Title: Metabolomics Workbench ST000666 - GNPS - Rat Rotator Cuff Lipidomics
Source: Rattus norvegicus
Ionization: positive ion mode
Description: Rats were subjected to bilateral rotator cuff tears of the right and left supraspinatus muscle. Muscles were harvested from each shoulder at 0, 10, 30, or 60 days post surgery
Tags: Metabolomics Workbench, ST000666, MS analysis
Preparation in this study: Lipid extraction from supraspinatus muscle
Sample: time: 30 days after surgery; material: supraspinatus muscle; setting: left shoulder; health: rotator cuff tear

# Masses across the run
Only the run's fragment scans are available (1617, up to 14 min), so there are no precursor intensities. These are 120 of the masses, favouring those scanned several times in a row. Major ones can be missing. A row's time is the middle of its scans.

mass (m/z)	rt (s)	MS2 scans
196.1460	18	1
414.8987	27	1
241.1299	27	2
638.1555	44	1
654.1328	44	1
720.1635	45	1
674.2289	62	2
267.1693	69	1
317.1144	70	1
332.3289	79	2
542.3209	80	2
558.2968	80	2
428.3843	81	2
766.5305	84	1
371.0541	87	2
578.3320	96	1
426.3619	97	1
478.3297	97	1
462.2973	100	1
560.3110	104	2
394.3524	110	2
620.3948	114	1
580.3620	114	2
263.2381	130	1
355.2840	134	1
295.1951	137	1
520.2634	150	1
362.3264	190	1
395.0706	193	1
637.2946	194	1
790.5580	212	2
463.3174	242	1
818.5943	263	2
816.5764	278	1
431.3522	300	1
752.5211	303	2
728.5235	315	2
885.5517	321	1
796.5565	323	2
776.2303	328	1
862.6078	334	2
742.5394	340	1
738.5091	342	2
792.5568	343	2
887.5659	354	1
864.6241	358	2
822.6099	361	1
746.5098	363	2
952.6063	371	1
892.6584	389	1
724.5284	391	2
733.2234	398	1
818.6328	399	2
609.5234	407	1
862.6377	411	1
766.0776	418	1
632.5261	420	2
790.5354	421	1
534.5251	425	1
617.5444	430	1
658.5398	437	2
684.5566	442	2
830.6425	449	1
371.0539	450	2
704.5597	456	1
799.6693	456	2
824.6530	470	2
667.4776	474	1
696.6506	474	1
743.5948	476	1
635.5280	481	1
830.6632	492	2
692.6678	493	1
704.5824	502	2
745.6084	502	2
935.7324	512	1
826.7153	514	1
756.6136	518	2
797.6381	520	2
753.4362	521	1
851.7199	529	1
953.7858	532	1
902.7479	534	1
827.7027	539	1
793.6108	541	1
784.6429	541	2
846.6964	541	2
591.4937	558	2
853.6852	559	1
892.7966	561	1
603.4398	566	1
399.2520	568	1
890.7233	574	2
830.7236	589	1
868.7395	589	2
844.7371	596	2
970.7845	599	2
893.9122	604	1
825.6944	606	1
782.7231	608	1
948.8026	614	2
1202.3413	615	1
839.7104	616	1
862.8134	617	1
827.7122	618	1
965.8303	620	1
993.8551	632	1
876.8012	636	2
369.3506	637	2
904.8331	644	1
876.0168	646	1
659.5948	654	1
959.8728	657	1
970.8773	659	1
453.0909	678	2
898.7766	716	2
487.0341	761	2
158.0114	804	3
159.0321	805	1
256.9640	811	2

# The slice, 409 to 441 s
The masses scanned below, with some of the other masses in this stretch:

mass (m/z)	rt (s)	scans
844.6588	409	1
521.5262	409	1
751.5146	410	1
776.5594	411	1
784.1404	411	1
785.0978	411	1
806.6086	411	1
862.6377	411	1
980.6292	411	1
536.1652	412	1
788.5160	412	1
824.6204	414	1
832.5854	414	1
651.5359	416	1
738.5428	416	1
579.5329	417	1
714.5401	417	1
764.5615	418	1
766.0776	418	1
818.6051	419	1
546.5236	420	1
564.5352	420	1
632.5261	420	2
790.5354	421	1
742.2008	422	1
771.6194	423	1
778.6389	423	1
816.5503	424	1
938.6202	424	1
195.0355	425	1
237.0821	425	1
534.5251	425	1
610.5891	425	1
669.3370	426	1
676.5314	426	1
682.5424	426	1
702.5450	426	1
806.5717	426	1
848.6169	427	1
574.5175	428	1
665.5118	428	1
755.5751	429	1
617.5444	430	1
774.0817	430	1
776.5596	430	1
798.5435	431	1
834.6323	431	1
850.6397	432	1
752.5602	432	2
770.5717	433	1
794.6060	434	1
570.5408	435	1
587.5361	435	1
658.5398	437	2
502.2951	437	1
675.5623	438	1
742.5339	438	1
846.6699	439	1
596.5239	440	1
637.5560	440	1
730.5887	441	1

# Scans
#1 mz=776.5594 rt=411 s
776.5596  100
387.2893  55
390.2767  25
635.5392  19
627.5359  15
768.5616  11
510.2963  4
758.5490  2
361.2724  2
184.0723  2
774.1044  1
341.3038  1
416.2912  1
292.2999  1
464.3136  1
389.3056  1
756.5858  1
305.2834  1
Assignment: The ion is C45H79NO7P+.
Annotated peaks:
  387.2893 = C25H39O3+
  390.2767 = C20H41NO4P+
  510.2963 = C27H45NO6P+
  627.5359 = C41H71O4+
  635.5392 = C43H71O3+
  758.5490 = C45H77NO6P+ (H2O lost)
  776.5596 = C45H79NO7P+ precursor

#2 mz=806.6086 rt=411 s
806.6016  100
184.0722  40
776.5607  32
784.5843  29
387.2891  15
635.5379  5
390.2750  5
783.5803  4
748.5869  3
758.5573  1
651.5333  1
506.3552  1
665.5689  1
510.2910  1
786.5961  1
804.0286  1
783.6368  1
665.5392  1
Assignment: Ion formula probably C47H85NO7P+. This scan alone may not settle the call.
Annotated peaks:
  387.2891 = C25H39O3+
  390.2750 = C20H41NO4P+
  776.5607 = C45H79NO7P+ (C2H6 lost)
  806.6016 = C47H85NO7P+ precursor

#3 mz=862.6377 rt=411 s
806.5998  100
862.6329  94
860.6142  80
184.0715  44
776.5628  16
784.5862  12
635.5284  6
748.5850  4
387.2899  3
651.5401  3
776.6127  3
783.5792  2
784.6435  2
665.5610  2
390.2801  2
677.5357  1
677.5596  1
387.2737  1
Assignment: Ion formula probably C50H89NO8P+. This scan alone may not settle the call.

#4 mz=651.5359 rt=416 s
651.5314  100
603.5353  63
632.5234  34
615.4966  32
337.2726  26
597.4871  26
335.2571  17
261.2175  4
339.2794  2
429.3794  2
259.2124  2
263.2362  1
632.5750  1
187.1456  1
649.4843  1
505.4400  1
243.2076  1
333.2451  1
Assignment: Ion formula probably C43H71O4+.

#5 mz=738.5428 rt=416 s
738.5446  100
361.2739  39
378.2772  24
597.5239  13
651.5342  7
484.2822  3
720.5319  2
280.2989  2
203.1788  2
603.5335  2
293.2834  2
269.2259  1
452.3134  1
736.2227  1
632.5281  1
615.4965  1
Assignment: C42H77NO7P+; most likely C42H76NO7P as [M+H]+. No structure assigned.
Annotated peaks:
  203.1788 = C15H23+
  280.2989 = C19H38N+
  361.2739 = C23H37O3+
  484.2822 = C25H43NO6P+
  597.5239 = C40H69O3+
  603.5335 = C39H71O4+
  720.5319 = C42H75NO6P+ (H2O lost)
  738.5446 = C42H77NO7P+ precursor

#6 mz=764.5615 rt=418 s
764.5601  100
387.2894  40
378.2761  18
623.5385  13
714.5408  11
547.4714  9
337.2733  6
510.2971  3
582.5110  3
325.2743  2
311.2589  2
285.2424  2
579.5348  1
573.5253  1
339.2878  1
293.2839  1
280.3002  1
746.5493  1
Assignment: C44H79NO7P+; most likely C44H78NO7P as [M+H]+. No structure assigned. Likely class: Glycerophospholipids.
Annotated peaks:
  285.2424 = C17H33O3+
  311.2589 = C19H35O3+
  325.2743 = C20H37O3+
  337.2733 = C21H37O3+
  378.2761 = C19H41NO4P+
  387.2894 = C25H39O3+
  510.2971 = C27H45NO6P+
  547.4714 = C35H63O4+
  714.5408 = C40H77NO7P+ (C4H2 lost)
  764.5601 = C44H79NO7P+ precursor

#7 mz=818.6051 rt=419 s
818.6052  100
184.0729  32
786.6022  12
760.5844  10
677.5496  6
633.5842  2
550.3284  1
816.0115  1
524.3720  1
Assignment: ether phosphatidylcholine; PC O-40:7; C48H84NO7P; [M+H]+.
Annotated peaks:
  184.0729 = C5H15NO4P+
  818.6052 = C48H85NO7P+ precursor

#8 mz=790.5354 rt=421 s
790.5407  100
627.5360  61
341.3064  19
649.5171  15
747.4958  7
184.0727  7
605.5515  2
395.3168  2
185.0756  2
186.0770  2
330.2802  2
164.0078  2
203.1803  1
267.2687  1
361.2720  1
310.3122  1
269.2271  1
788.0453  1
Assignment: The ion is C43H78NNaO8P+.
Annotated peaks:
  341.3064 = C21H41O3+
  747.4958 = C41H73NaO8P+ (C2H5N lost)
  790.5407 = C43H78NNaO8P+ precursor

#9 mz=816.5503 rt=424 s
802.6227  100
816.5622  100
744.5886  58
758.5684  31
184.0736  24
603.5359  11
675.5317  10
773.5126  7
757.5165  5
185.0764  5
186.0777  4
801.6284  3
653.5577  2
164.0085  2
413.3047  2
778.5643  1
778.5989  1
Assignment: Ion formula probably C45H80NNaO8P+. This scan alone may not settle the call.

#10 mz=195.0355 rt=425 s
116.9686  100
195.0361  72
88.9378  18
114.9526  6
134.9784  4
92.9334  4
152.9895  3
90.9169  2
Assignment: Likely inorganic or metal-containing ion.

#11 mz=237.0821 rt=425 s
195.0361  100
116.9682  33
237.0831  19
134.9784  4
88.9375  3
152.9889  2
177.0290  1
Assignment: Likely inorganic or metal-containing ion.

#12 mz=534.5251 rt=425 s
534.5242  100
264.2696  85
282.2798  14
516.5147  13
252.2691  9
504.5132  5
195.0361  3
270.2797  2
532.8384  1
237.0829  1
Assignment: The ion is C35H68NO2+.
Annotated peaks:
  252.2691 = C17H34N+
  264.2696 = C18H34N+
  282.2798 = C18H36NO+
  504.5132 = C34H66NO+ (CH2O lost)
  516.5147 = C35H66NO+ (H2O lost)
  534.5242 = C35H68NO2+ precursor

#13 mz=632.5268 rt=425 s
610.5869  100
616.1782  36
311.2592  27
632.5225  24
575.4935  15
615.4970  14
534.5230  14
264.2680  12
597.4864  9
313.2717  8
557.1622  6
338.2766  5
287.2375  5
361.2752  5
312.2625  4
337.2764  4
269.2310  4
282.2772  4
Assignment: Fragments are those of a diacylglycerol. Mass fits DG 16:1_20:4, C39H66O5, as [M+NH4]+.
Annotated peaks:
  264.2680 = C18H34N+
  287.2375 = C20H31O+
  311.2592 = C19H35O3+
  361.2752 = C23H37O3+
  534.5230 = C35H68NO2+ (C4H2O3 lost)
  575.4935 = C36H65NO4+•
  597.4864 = C39H65O4+ (H2O + NH3 lost)
  615.4970 = C39H67O5+ (NH3 lost)
  632.5225 = C39H70NO5+ precursor

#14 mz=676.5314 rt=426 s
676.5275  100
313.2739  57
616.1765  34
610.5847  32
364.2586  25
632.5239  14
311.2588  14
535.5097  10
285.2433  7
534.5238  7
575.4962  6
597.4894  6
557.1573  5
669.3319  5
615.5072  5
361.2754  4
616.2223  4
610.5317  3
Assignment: C37H75NO7P+; most likely C37H74NO7P as [M+H]+. No structure assigned.

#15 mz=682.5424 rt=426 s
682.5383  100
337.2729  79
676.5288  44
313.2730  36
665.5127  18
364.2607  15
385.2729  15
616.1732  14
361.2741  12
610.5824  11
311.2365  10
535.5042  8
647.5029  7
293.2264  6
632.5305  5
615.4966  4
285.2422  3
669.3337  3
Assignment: diacylglycerol; DG 40:8; C43H68O5; [M+NH4]+.
Annotated peaks:
  285.2422 = C17H33O3+
  293.2264 = C22H29+
  311.2365 = C22H31O+
  313.2730 = C19H37O3+
  337.2729 = C21H37O3+
  361.2741 = C23H37O3+
  364.2607 = C22H36O4+•
  385.2729 = C25H37O3+
  615.4966 = C39H67O5+ (C4H5N lost)
  647.5029 = C43H67O4+ (H2O + NH3 lost)
  665.5127 = C43H69O5+ (NH3 lost)
  682.5383 = C43H72NO5+ precursor

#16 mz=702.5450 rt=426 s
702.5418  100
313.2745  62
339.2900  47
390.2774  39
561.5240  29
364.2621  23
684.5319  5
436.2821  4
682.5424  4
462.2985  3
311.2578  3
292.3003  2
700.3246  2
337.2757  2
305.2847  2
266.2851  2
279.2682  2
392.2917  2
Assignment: C39H77NO7P+; most likely C39H76NO7P as [M+H]+. No structure assigned. Likely class: Glycerophospholipids.
Annotated peaks:
  311.2578 = C19H35O3+
  313.2745 = C19H37O3+
  339.2900 = C21H39O3+
  390.2774 = C20H41NO4P+
  436.2821 = C21H43NO6P+
  462.2985 = C23H45NO6P+
  561.5240 = C37H69O3+
  684.5319 = C39H75NO6P+ (H2O lost)
  702.5418 = C39H77NO7P+ precursor

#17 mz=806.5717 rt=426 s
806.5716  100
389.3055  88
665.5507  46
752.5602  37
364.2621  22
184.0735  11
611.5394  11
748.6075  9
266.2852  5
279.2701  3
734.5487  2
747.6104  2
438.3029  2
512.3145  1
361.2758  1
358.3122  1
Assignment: Ion formula probably C46H81NO8P+.
Annotated peaks:
  184.0735 = C5H15NO4P+
  266.2852 = C18H36N+
  389.3055 = C25H41O3+
  611.5394 = C41H71O3+
  665.5507 = C44H73O4+
  752.5602 = C43H79NO7P+ (C3H2O lost)
  806.5716 = C46H81NO8P+ precursor

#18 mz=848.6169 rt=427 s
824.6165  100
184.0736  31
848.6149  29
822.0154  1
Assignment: Ion formula probably C49H87NO8P+.

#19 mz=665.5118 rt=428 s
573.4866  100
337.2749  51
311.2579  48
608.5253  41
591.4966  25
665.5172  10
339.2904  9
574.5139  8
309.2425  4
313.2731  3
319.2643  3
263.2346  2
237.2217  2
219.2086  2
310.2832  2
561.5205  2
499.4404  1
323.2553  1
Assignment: Comes out with scan 15, and the two masses fit one molecule, C43H68O5, as [M+NH4]+ there and [M+H]+ here. That would make the ion C43H69O5+.
Annotated peaks:
  309.2425 = C19H33O3+
  311.2579 = C19H35O3+
  337.2749 = C21H37O3+
  339.2904 = C21H39O3+
  573.4866 = C37H65O4+ (C6H4O lost)
  665.5172 = C43H69O5+ precursor

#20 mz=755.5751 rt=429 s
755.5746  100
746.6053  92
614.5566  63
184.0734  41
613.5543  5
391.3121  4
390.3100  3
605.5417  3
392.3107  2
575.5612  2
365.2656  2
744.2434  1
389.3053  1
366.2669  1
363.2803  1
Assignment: Ion formula probably C42H80N2O7P+. This scan alone may not settle the call.
Annotated peaks:
  184.0734 = C5H15NO4P+
  755.5746 = C42H80N2O7P+ precursor

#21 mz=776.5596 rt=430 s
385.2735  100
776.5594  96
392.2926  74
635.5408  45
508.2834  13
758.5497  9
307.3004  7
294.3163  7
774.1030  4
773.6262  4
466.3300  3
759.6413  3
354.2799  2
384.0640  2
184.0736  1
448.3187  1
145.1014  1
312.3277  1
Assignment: The ion is C45H79NO7P+.
Annotated peaks:
  294.3163 = C20H40N+
  307.3004 = C21H39O+
  508.2834 = C27H43NO6P+
  635.5408 = C43H71O3+
  758.5497 = C45H77NO6P+ (H2O lost)
  776.5594 = C45H79NO7P+ precursor

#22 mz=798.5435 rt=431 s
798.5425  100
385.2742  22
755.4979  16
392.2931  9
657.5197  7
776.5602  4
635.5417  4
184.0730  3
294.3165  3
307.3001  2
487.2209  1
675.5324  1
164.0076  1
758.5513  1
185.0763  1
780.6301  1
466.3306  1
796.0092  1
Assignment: The ion is C45H78NNaO7P+. Likely class: Glycerophospholipids. This ion alone may not settle the call.
Annotated peaks:
  164.0076 = C2H8NNaO4P+
  294.3165 = C20H40N+
  307.3001 = C21H39O+
  385.2742 = C25H37O3+
  487.2209 = C25H37NaO6P+
  635.5417 = C43H71O3+
  755.4979 = C43H73NaO7P+ (C2H5N lost)
  798.5425 = C45H78NNaO7P+ precursor

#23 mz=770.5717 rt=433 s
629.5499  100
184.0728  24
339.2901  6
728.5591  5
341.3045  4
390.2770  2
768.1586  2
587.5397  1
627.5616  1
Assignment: The ion is C43H81NO8P+.
Annotated peaks:
  184.0728 = C5H15NO4P+
  339.2901 = C21H39O3+
  629.5499 = C41H73O4+
  728.5591 = C41H79NO7P+ (C2H2O lost)

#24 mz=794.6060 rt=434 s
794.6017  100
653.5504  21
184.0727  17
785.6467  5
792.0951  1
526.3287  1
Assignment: [M+H]+ of PC O-38:5, C46H84NO7P (rule-based lipid annotation).
Annotated peaks:
  184.0727 = C5H15NO4P+
  794.6017 = C46H85NO7P+ precursor

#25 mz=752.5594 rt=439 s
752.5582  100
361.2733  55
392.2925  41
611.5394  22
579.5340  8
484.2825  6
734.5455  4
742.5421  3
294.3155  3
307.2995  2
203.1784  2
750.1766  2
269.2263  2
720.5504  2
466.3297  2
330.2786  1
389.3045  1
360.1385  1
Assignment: Lipid PE O-38:5 (C43H78NO7P, [M+H]+); chains and positions are not fixed.
Annotated peaks:
  203.1784 = C15H23+
  269.2263 = C20H29+
  294.3155 = C20H40N+
  307.2995 = C21H39O+
  361.2733 = C23H37O3+
  392.2925 = C20H43NO4P+
  484.2825 = C25H43NO6P+
  579.5340 = C37H71O4+
  611.5394 = C41H71O3+
  734.5455 = C43H77NO6P+ (H2O lost)
  752.5582 = C43H79NO7P+ precursor

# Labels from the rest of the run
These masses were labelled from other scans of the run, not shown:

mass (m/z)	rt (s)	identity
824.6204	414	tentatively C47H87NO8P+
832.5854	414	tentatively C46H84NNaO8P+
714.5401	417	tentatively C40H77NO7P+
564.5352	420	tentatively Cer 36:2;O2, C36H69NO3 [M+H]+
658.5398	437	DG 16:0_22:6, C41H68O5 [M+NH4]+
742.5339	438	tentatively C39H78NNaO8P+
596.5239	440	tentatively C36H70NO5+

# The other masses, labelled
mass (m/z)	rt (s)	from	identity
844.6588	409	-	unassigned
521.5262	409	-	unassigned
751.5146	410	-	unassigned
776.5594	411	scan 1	C45H79NO7P+
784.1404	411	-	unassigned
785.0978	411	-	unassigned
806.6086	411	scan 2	tentatively C47H85NO7P+
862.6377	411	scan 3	tentatively C50H89NO8P+
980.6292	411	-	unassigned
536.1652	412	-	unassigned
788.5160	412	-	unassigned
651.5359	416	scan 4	tentatively C43H71O4+
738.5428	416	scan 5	probably C42H76NO7P [M+H]+
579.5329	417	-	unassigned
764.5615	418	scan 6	probably C44H78NO7P [M+H]+
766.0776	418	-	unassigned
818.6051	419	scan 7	PC O-40:7, C48H84NO7P [M+H]+
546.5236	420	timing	probably [M+H-H2O]+ of the molecule that gives 564.5352 (tentatively Cer 36:2;O2)
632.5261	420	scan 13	DG 16:1_20:4, C39H66O5 [M+NH4]+
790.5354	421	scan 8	C43H78NNaO8P+
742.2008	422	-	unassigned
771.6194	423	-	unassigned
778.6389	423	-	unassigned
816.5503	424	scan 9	tentatively C45H80NNaO8P+
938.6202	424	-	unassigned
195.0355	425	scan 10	probably an inorganic or metal-containing ion
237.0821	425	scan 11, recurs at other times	probably an inorganic or metal-containing ion (perhaps background, or a peak's tail)
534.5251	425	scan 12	C35H68NO2+
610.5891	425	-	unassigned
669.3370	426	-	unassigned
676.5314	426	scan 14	probably C37H74NO7P [M+H]+
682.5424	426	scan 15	DG 40:8, C43H68O5 [M+NH4]+
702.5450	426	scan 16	probably C39H76NO7P [M+H]+
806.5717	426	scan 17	tentatively C46H81NO8P+
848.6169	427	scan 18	tentatively C49H87NO8P+
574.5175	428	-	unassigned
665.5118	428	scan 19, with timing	probably [M+H]+ of the molecule that gives 682.5424 (DG 40:8)
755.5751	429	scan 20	tentatively C42H80N2O7P+
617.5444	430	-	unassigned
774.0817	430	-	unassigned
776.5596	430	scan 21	C45H79NO7P+
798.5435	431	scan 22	probably C45H78NNaO7P+
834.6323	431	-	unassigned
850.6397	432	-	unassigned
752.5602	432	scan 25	PE O-38:5, C43H78NO7P [M+H]+
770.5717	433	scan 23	C43H81NO8P+
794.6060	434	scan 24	PC O-38:5, C46H84NO7P [M+H]+
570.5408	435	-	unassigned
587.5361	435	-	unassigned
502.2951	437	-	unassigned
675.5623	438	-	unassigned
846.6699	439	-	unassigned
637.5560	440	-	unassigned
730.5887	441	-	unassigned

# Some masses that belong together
- At 420 s, 2 masses probably come from one molecule, tentatively Cer 36:2;O2 (C36H69NO3): 564.5352 [M+H]+ and 546.5236 [M+H-H2O]+.
- At 426 s, 2 masses probably come from one molecule, DG 40:8 (C43H68O5): 682.5424 [M+NH4]+ and 665.5118 [M+H]+.